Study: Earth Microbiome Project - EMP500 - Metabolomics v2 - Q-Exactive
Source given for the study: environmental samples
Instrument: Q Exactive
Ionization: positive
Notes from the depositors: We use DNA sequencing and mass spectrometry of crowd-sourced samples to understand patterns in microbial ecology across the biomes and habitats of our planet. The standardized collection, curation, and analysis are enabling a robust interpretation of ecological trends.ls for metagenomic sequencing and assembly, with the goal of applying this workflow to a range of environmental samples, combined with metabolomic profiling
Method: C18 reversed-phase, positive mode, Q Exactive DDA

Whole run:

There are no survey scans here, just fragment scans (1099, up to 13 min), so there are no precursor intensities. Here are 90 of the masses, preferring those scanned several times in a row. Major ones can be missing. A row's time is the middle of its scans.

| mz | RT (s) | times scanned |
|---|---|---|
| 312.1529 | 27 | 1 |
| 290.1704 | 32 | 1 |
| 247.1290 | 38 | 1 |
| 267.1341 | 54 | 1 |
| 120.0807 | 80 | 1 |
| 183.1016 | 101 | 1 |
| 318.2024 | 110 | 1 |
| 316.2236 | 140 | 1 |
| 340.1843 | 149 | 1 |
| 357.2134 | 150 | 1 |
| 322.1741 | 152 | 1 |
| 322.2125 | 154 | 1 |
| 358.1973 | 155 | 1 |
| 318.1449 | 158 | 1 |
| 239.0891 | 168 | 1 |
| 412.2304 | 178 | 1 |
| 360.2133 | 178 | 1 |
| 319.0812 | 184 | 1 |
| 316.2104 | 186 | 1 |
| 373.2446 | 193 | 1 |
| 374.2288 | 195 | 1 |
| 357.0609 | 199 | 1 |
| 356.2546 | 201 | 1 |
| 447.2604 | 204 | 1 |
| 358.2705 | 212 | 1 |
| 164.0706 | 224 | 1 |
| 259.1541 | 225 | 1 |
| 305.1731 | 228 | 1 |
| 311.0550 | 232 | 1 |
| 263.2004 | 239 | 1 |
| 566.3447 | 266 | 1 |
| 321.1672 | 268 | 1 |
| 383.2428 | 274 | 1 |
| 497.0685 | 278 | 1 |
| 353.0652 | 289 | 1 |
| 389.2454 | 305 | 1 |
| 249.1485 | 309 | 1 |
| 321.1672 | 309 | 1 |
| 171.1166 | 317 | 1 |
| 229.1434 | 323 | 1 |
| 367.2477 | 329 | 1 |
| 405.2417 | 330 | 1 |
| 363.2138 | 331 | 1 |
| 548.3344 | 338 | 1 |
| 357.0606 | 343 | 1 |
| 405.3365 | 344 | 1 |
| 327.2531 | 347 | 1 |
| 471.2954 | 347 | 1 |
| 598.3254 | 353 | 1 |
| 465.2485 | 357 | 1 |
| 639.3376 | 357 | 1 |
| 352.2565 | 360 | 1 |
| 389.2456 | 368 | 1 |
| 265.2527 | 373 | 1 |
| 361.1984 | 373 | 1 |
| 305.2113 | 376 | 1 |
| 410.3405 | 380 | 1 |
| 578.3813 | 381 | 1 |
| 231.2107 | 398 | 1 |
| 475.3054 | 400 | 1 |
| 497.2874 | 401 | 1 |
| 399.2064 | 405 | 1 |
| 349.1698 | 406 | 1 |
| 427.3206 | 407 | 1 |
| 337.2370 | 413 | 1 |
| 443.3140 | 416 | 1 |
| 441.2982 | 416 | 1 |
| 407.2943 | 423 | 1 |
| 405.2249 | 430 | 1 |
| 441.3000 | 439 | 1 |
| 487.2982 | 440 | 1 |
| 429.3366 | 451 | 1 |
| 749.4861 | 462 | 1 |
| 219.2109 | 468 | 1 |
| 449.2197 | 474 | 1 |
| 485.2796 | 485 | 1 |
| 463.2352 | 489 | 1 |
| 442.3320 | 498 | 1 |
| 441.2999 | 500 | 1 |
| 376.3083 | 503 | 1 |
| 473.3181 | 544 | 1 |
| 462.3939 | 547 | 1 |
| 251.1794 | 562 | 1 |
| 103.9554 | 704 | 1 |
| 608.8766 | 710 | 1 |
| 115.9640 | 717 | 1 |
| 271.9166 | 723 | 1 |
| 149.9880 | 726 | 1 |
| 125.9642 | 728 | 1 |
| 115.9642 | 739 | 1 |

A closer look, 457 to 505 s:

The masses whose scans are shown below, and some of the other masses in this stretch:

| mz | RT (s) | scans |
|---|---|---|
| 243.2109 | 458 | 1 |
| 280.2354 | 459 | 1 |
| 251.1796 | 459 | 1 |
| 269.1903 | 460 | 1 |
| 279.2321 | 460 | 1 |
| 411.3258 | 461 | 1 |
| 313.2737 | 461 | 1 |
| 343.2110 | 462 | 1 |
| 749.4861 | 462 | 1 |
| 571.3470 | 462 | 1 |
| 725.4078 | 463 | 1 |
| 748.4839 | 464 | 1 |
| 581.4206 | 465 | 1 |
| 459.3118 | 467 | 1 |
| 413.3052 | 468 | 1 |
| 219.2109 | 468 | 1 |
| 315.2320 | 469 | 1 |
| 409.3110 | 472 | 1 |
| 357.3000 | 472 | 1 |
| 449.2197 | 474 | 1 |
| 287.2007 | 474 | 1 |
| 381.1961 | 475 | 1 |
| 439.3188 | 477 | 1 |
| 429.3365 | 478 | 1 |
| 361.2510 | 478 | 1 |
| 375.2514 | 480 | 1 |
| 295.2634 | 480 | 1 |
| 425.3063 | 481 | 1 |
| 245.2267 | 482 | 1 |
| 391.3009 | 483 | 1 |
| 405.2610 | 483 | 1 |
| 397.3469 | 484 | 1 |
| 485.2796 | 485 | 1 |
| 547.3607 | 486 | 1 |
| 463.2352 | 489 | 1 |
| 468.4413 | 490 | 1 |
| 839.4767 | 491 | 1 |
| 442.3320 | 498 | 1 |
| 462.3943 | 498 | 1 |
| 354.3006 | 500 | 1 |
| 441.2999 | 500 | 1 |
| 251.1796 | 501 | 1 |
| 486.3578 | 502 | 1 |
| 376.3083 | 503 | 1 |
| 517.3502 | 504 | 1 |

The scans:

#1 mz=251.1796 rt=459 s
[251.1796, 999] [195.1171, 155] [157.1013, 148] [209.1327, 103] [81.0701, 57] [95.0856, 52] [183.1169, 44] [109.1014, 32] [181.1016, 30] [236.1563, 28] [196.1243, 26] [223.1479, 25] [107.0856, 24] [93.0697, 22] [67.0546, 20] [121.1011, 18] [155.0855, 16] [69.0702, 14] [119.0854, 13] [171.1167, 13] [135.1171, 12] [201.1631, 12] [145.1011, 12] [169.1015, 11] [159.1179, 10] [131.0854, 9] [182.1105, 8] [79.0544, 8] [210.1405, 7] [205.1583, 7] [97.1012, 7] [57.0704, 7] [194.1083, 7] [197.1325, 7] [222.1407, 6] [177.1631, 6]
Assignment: The ion is C19H23+. Confidence 0.99.
Assigned peaks: m/z 251.1796 C19H23+ (precursor); m/z 236.1563 C18H20+•; m/z 223.1479 C17H19+ loss of C2H4; m/z 209.1327 C16H17+ loss of C3H6; m/z 201.1631 C15H21+ loss of C4H2; m/z 197.1325 C15H17+ loss of C4H6; m/z 196.1243 C15H16+•; m/z 195.1171 C15H15+ loss of C4H8; m/z 183.1169 C14H15+ loss of C5H8; m/z 181.1016 C14H13+ loss of C5H10; m/z 171.1167 C13H15+ loss of C6H8; m/z 169.1015 C13H13+ loss of C6H10; m/z 157.1013 C12H13+ loss of C7H10; m/z 155.0855 C12H11+ loss of C7H12; m/z 145.1011 C11H13+; m/z 131.0854 C10H11+; m/z 119.0854 C9H11+; m/z 109.1014 C8H13+; m/z 107.0856 C8H11+; m/z 97.1012 C7H13+; m/z 95.0856 C7H11+; m/z 93.0697 C7H9+; m/z 81.0701 C6H9+; m/z 79.0544 C6H7+; m/z 69.0702 C5H9+; m/z 67.0546 C5H7+; m/z 57.0704 C4H9+

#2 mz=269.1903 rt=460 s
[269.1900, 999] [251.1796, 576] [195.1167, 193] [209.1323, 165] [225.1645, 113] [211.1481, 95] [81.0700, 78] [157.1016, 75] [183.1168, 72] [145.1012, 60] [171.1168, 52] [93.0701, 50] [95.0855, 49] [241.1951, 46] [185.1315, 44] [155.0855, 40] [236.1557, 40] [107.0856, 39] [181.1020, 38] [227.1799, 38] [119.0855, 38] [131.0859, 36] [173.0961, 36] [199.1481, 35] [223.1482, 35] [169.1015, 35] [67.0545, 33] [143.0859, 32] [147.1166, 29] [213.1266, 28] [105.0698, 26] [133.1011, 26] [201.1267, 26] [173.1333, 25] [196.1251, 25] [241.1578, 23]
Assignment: The ion is C19H25O+. Confidence 1.00.
Assigned peaks: m/z 269.1900 C19H25O+ (precursor); m/z 251.1796 C19H23+ loss of H2O; m/z 241.1951 C18H25+ loss of CO; m/z 241.1578 C17H21O+ loss of C2H4; m/z 227.1799 C17H23+ loss of C2H2O; m/z 225.1645 C17H21+ loss of C2H4O; m/z 223.1482 C17H19+ loss of C2H6O; m/z 213.1266 C15H17O+ loss of C4H8; m/z 211.1481 C16H19+ loss of C3H6O; m/z 209.1323 C16H17+ loss of C3H8O; m/z 201.1267 C14H17O+ loss of C5H8; m/z 199.1481 C15H19+ loss of C4H6O; m/z 195.1167 C15H15+ loss of C4H10O; m/z 185.1315 C14H17+ loss of C5H8O; m/z 183.1168 C14H15+ loss of C5H10O; m/z 181.1020 C14H13+ loss of C5H12O; m/z 173.1333 C13H17+ loss of C6H8O; m/z 173.0961 C12H13O+ loss of C7H12; m/z 171.1168 C13H15+ loss of C6H10O; m/z 169.1015 C13H13+; m/z 157.1016 C12H13+; m/z 155.0855 C12H11+; m/z 145.1012 C11H13+; m/z 143.0859 C11H11+; m/z 131.0859 C10H11+; m/z 119.0855 C9H11+; m/z 107.0856 C8H11+; m/z 105.0698 C8H9+; m/z 95.0855 C7H11+; m/z 93.0701 C7H9+; m/z 81.0700 C6H9+; m/z 67.0545 C5H7+

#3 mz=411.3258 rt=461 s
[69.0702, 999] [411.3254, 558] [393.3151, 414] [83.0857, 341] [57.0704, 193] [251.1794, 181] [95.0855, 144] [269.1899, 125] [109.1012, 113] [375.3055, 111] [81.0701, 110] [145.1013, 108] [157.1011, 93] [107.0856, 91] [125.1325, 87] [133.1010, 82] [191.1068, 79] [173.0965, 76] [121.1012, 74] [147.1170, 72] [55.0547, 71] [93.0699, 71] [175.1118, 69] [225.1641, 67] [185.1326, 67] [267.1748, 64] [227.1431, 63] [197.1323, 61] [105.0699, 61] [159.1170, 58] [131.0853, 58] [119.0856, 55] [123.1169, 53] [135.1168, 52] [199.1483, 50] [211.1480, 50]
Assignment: The ion is C28H43O2+. Confidence 1.00. Likely class: Steroids and steroid derivatives.
Assigned peaks: m/z 411.3254 C28H43O2+ (precursor); m/z 393.3151 C28H41O+ loss of H2O; m/z 375.3055 C28H39+ loss of 2 H2O; m/z 269.1899 C19H25O+; m/z 267.1748 C19H23O+; m/z 251.1794 C19H23+; m/z 227.1431 C16H19O+; m/z 225.1641 C17H21+; m/z 211.1480 C16H19+; m/z 199.1483 C15H19+; m/z 197.1323 C15H17+; m/z 191.1068 C12H15O2+; m/z 185.1326 C14H17+; m/z 175.1118 C12H15O+; m/z 173.0965 C12H13O+; m/z 159.1170 C12H15+; m/z 157.1011 C12H13+; m/z 145.1013 C11H13+; m/z 131.0853 C10H11+; m/z 125.1325 C9H17+; m/z 123.1169 C9H15+; m/z 119.0856 C9H11+; m/z 109.1012 C8H13+; m/z 107.0856 C8H11+; m/z 105.0699 C8H9+; m/z 95.0855 C7H11+; m/z 93.0699 C7H9+; m/z 83.0857 C6H11+; m/z 81.0701 C6H9+; m/z 69.0702 C5H9+; m/z 57.0704 C4H9+; m/z 55.0547 C4H7+

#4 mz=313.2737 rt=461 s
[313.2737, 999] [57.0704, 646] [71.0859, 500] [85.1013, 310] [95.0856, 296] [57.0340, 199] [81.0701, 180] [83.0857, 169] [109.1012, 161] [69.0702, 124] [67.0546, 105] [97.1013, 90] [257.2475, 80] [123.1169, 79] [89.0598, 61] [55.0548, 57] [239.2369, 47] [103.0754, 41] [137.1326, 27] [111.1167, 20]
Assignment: The ion is C19H37O3+. Confidence 1.00. Likely class: Glycerolipids.
Assigned peaks: m/z 313.2737 C19H37O3+ (precursor); m/z 257.2475 C16H33O2+ loss of C3H4O; m/z 239.2369 C16H31O+ loss of C3H6O2; m/z 137.1326 C10H17+; m/z 123.1169 C9H15+; m/z 109.1012 C8H13+; m/z 103.0754 C5H11O2+; m/z 97.1013 C7H13+; m/z 95.0856 C7H11+; m/z 85.1013 C6H13+; m/z 83.0857 C6H11+; m/z 81.0701 C6H9+; m/z 71.0859 C5H11+; m/z 69.0702 C5H9+; m/z 67.0546 C5H7+; m/z 57.0704 C4H9+; m/z 57.0340 C3H5O+; m/z 55.0548 C4H7+

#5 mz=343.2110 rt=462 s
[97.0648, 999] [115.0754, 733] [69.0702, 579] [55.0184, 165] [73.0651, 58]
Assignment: Candidate ion formulas, none certain: C18H31O6+ 0.72. Under C18H31O6+: fragment formulas: 115.0754 C6H11O2+, 97.0648 C6H9O+, 73.0651 C4H9O+, 69.0702 C5H9+, 55.0184 C3H3O+.

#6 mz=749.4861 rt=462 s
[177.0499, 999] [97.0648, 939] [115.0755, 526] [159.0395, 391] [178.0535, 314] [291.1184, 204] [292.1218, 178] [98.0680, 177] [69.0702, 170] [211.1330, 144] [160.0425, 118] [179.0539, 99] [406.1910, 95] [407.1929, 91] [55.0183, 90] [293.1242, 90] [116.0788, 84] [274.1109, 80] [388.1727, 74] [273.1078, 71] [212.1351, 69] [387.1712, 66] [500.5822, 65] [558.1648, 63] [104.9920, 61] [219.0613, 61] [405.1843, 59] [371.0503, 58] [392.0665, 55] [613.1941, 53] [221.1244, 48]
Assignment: Low-mass fragments fit 115.0755 C6H11O2+, 97.0648 C6H9O+, 69.0702 C5H9+, 55.0183 C3H3O+.

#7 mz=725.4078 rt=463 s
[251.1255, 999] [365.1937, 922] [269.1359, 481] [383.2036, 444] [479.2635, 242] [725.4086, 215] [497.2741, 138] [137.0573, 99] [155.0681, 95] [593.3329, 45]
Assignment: Likely formula C36H62O13 ([M+Na]+, ion C36H62NaO13+). Confidence 0.98.
Assigned peaks: m/z 725.4086 C36H62NaO13+ (precursor); m/z 497.2741 C26H41O9+; m/z 479.2635 C26H39O8+; m/z 383.2036 C18H32NaO7+; m/z 365.1937 C18H30NaO6+; m/z 269.1359 C12H22NaO5+; m/z 251.1255 C12H20NaO4+; m/z 155.0681 C6H12NaO3+; m/z 137.0573 C6H10NaO2+

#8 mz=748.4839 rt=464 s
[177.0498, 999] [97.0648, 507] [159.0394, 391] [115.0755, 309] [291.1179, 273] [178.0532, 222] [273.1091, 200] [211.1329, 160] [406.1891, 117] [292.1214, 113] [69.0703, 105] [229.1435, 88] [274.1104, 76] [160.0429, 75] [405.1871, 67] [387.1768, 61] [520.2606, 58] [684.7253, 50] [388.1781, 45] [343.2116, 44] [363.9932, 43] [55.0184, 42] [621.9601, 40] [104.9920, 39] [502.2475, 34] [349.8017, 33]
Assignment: Low-mass fragments fit 115.0755 C6H11O2+, 97.0648 C6H9O+, 69.0703 C5H9+.

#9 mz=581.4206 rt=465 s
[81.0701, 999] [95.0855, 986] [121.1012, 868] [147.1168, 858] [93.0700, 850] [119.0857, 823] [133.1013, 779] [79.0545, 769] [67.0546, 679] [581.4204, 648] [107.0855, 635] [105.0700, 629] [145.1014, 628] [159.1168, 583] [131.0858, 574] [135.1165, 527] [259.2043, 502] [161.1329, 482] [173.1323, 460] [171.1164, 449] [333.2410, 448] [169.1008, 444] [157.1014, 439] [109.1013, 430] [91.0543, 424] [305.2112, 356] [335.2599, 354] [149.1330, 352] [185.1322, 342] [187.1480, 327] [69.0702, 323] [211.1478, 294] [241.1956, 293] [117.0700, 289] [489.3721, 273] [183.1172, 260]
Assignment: The ion is C37H57O5+. Confidence 0.99.
Assigned peaks: m/z 581.4204 C37H57O5+ (precursor); m/z 489.3721 C34H49O2+ loss of C3H8O3; m/z 305.2112 C19H29O3+; m/z 241.1956 C18H25+; m/z 211.1478 C16H19+; m/z 187.1480 C14H19+; m/z 185.1322 C14H17+; m/z 183.1172 C14H15+; m/z 173.1323 C13H17+; m/z 171.1164 C13H15+; m/z 169.1008 C13H13+; m/z 161.1329 C12H17+; m/z 159.1168 C12H15+; m/z 157.1014 C12H13+; m/z 149.1330 C11H17+; m/z 145.1014 C11H13+; m/z 131.0858 C10H11+; m/z 119.0857 C9H11+; m/z 117.0700 C9H9+; m/z 109.1013 C8H13+; m/z 107.0855 C8H11+; m/z 105.0700 C8H9+; m/z 95.0855 C7H11+; m/z 93.0700 C7H9+; m/z 91.0543 C7H7+; m/z 81.0701 C6H9+; m/z 79.0545 C6H7+; m/z 69.0702 C5H9+; m/z 67.0546 C5H7+

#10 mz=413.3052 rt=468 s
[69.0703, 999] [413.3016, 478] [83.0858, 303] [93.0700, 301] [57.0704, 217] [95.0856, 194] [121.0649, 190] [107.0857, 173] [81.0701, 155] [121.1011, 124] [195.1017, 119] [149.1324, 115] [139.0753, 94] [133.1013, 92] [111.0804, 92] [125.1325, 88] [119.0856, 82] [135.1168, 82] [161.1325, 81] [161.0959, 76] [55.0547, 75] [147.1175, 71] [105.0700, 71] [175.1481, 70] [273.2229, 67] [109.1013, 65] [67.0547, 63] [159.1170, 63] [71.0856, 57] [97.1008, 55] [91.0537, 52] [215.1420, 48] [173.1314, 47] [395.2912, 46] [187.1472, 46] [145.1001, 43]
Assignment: The ion is C27H41O3+. Confidence 1.00.
Assigned peaks: m/z 413.3016 C27H41O3+ (precursor); m/z 195.1017 C11H15O3+; m/z 187.1472 C14H19+; m/z 175.1481 C13H19+; m/z 161.1325 C12H17+; m/z 161.0959 C11H13O+; m/z 159.1170 C12H15+; m/z 149.1324 C11H17+; m/z 139.0753 C8H11O2+; m/z 125.1325 C9H17+; m/z 121.0649 C8H9O+; m/z 119.0856 C9H11+; m/z 111.0804 C7H11O+; m/z 109.1013 C8H13+; m/z 107.0857 C8H11+; m/z 105.0700 C8H9+; m/z 97.1008 C7H13+; m/z 95.0856 C7H11+; m/z 93.0700 C7H9+; m/z 91.0537 C7H7+; m/z 83.0858 C6H11+; m/z 81.0701 C6H9+; m/z 71.0856 C5H11+; m/z 69.0703 C5H9+; m/z 67.0547 C5H7+; m/z 57.0704 C4H9+; m/z 55.0547 C4H7+

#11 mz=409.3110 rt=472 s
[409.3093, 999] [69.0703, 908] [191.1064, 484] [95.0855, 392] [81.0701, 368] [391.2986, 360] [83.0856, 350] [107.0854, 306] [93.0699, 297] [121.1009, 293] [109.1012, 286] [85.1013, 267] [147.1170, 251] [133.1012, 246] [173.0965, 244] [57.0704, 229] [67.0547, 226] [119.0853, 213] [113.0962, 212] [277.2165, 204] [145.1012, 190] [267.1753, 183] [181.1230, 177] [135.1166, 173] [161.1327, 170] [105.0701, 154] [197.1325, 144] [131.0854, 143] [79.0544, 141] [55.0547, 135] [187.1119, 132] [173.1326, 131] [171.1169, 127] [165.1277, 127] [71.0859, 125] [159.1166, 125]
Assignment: The ion is C28H41O2+. Confidence 1.00.
Assigned peaks: m/z 409.3093 C28H41O2+ (precursor); m/z 391.2986 C28H39O+ loss of H2O; m/z 277.2165 C18H29O2+; m/z 267.1753 C19H23O+; m/z 197.1325 C15H17+; m/z 191.1064 C12H15O2+; m/z 187.1119 C13H15O+; m/z 181.1230 C11H17O2+; m/z 173.1326 C13H17+; m/z 173.0965 C12H13O+; m/z 171.1169 C13H15+; m/z 165.1277 C11H17O+; m/z 161.1327 C12H17+; m/z 159.1166 C12H15+; m/z 145.1012 C11H13+; m/z 131.0854 C10H11+; m/z 119.0853 C9H11+; m/z 113.0962 C7H13O+; m/z 109.1012 C8H13+; m/z 107.0854 C8H11+; m/z 105.0701 C8H9+; m/z 95.0855 C7H11+; m/z 93.0699 C7H9+; m/z 85.1013 C6H13+; m/z 83.0856 C6H11+; m/z 81.0701 C6H9+; m/z 79.0544 C6H7+; m/z 71.0859 C5H11+; m/z 69.0703 C5H9+; m/z 67.0547 C5H7+; m/z 57.0704 C4H9+; m/z 55.0547 C4H7+

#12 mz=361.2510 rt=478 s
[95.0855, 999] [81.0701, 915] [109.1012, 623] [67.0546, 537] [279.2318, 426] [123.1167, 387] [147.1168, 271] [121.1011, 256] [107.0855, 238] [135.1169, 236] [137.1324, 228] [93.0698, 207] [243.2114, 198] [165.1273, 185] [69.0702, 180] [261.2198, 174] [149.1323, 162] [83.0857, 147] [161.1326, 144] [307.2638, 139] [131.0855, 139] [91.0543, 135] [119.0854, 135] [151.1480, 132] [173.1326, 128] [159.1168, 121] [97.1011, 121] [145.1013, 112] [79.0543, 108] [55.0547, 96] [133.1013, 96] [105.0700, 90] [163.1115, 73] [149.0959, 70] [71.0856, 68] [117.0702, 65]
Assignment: C19H38O4P+ fits the precursor's mass; [M+H]+ of C19H37O4P. Structure not assigned.
Assigned peaks: m/z 243.2114 C18H27+; m/z 173.1326 C13H17+; m/z 165.1273 C11H17O+; m/z 163.1115 C11H15O+; m/z 161.1326 C12H17+; m/z 159.1168 C12H15+; m/z 151.1480 C11H19+; m/z 149.1323 C11H17+; m/z 149.0959 C10H13O+; m/z 145.1013 C11H13+; m/z 137.1324 C10H17+; m/z 131.0855 C10H11+; m/z 123.1167 C9H15+; m/z 119.0854 C9H11+; m/z 117.0702 C9H9+; m/z 109.1012 C8H13+; m/z 107.0855 C8H11+; m/z 105.0700 C8H9+; m/z 97.1011 C7H13+; m/z 95.0855 C7H11+; m/z 93.0698 C7H9+; m/z 91.0543 C7H7+; m/z 83.0857 C6H11+; m/z 81.0701 C6H9+; m/z 79.0543 C6H7+; m/z 71.0856 C5H11+; m/z 69.0702 C5H9+; m/z 67.0546 C5H7+; m/z 55.0547 C4H7+

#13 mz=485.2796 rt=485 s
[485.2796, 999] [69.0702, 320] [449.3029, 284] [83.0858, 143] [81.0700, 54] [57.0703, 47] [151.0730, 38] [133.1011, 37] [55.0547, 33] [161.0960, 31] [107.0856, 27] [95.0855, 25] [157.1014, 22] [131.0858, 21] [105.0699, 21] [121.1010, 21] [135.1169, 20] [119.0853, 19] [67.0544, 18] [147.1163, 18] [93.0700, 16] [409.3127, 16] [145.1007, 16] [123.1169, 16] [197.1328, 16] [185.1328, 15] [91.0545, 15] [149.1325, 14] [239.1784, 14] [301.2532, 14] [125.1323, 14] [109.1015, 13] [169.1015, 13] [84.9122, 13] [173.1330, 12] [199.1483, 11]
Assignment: Likely formula C28H43ClO3 ([M+Na]+, ion C28H43ClNaO3+). Confidence 0.97. Likely class: Steroids and steroid derivatives.
Assigned peaks: m/z 485.2796 C28H43ClNaO3+ (precursor); m/z 449.3029 C28H42NaO3+ loss of HCl; m/z 301.2532 C21H33O+; m/z 239.1784 C18H23+; m/z 197.1328 C15H17+; m/z 185.1328 C14H17+; m/z 169.1015 C13H13+; m/z 161.0960 C11H13O+; m/z 157.1014 C12H13+; m/z 151.0730 C7H12NaO2+; m/z 149.1325 C11H17+; m/z 145.1007 C11H13+; m/z 131.0858 C10H11+; m/z 125.1323 C9H17+; m/z 123.1169 C9H15+; m/z 119.0853 C9H11+; m/z 109.1015 C8H13+; m/z 107.0856 C8H11+; m/z 105.0699 C8H9+; m/z 95.0855 C7H11+; m/z 93.0700 C7H9+; m/z 91.0545 C7H7+; m/z 83.0858 C6H11+; m/z 81.0700 C6H9+; m/z 69.0702 C5H9+; m/z 67.0544 C5H7+; m/z 57.0703 C4H9+; m/z 55.0547 C4H7+
Structure candidates for C28H43ClO3 [M+Na]+, most likely first: 19% Yonarasterol G, CC(C)C(C)C=CC(C)C1CCC2C3CC(Cl)C4(O)CC=CC(=O)C4(C)C3C(O)CC12C; 81% something else

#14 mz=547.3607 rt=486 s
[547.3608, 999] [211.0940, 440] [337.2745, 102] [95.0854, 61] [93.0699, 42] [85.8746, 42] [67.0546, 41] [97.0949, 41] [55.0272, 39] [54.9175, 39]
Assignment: Likely formula C30H52O7 ([M+Na]+, ion C30H52NaO7+). Confidence 0.93.
Assigned peaks: m/z 547.3608 C30H52NaO7+ (precursor); m/z 337.2745 C21H37O3+; m/z 211.0940 C9H16NaO4+; m/z 95.0854 C7H11+; m/z 93.0699 C7H9+; m/z 67.0546 C5H7+

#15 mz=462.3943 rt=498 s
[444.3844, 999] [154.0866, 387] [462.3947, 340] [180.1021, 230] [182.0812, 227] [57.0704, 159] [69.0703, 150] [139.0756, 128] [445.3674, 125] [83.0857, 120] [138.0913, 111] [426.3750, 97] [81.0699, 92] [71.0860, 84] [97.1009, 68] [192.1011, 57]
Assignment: The ion is C29H52NO3+. Confidence 0.92.
Assigned peaks: m/z 462.3947 C29H52NO3+ (precursor); m/z 445.3674 C29H49O3+ loss of NH3; m/z 444.3844 C29H50NO2+ loss of H2O; m/z 192.1011 C11H14NO2+; m/z 182.0812 C9H12NO3+; m/z 180.1021 C10H14NO2+; m/z 154.0866 C8H12NO2+; m/z 139.0756 C8H11O2+; m/z 138.0913 C8H12NO+; m/z 97.1009 C7H13+; m/z 83.0857 C6H11+; m/z 81.0699 C6H9+; m/z 71.0860 C5H11+; m/z 69.0703 C5H9+; m/z 57.0704 C4H9+

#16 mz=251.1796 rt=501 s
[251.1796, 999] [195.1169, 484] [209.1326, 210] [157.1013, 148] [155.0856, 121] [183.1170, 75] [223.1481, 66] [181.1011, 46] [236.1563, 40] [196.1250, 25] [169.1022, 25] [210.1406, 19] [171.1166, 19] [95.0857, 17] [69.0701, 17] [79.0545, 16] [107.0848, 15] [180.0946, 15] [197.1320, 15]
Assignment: The ion is C19H23+. Confidence 0.99.
Assigned peaks: m/z 251.1796 C19H23+ (precursor); m/z 223.1481 C17H19+ loss of C2H4; m/z 209.1326 C16H17+ loss of C3H6; m/z 195.1169 C15H15+ loss of C4H8; m/z 183.1170 C14H15+ loss of C5H8; m/z 181.1011 C14H13+ loss of C5H10; m/z 169.1022 C13H13+ loss of C6H10; m/z 157.1013 C12H13+ loss of C7H10; m/z 155.0856 C12H11+ loss of C7H12

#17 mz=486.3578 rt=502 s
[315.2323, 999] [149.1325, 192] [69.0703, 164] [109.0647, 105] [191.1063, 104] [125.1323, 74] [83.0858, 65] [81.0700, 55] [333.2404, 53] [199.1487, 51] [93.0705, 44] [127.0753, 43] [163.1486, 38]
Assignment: Ion formula probably C30H48NO4+. Another ion of the same compound would help confirm this. Confidence 0.69.
Assigned peaks: m/z 315.2323 C21H31O2+; m/z 199.1487 C15H19+; m/z 191.1063 C12H15O2+; m/z 149.1325 C11H17+; m/z 127.0753 C7H11O2+; m/z 125.1323 C9H17+; m/z 109.0647 C7H9O+; m/z 93.0705 C7H9+; m/z 83.0858 C6H11+; m/z 81.0700 C6H9+; m/z 69.0703 C5H9+

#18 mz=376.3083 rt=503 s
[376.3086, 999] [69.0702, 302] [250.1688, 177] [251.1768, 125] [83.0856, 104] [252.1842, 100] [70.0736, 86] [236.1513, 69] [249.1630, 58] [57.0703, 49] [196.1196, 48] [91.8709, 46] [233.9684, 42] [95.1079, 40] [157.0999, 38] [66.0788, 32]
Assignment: Low-mass fragments fit 83.0856 C6H11+, 69.0702 C5H9+, 57.0703 C4H9+.

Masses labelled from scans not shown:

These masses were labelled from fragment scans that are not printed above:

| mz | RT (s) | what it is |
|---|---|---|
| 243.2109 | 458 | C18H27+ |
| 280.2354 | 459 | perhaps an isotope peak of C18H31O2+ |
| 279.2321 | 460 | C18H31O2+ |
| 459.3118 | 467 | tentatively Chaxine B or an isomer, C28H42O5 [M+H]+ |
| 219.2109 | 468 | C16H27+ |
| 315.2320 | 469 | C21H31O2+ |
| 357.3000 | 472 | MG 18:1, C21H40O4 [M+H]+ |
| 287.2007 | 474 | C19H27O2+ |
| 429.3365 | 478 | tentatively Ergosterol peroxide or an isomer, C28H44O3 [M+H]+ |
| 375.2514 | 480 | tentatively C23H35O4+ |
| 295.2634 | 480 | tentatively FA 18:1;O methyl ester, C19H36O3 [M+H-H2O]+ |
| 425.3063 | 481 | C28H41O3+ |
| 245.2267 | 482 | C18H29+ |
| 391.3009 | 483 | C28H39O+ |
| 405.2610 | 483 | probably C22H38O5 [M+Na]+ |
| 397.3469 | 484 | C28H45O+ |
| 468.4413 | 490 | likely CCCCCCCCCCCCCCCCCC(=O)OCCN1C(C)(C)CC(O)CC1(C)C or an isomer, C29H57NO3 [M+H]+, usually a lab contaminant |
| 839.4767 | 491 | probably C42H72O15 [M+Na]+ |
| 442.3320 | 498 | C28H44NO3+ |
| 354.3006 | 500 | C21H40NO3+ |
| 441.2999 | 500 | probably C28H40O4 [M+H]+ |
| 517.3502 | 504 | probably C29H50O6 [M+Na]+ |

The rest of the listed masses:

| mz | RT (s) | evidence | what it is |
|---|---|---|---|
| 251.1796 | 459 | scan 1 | C19H23+ |
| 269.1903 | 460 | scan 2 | C19H25O+ |
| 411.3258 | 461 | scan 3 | C28H43O2+ |
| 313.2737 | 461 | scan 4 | C19H37O3+ |
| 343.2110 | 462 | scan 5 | unknown |
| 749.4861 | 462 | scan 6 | unknown |
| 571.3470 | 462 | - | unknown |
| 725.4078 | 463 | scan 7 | probably C36H62O13 [M+Na]+ |
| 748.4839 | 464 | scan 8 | unknown |
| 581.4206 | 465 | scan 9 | C37H57O5+ |
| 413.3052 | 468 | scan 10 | C27H41O3+ |
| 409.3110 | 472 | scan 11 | C28H41O2+ |
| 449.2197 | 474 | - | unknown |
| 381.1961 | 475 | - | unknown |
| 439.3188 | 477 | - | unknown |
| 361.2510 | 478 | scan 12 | probably C19H37O4P [M+H]+ |
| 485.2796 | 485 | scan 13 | probably C28H43ClO3 [M+Na]+ |
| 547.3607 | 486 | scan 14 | probably C30H52O7 [M+Na]+ |
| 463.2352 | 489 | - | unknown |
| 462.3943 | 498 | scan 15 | C29H52NO3+ |
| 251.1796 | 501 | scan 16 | C19H23+ |
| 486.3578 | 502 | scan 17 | tentatively C30H48NO4+ |
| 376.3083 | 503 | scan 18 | unknown |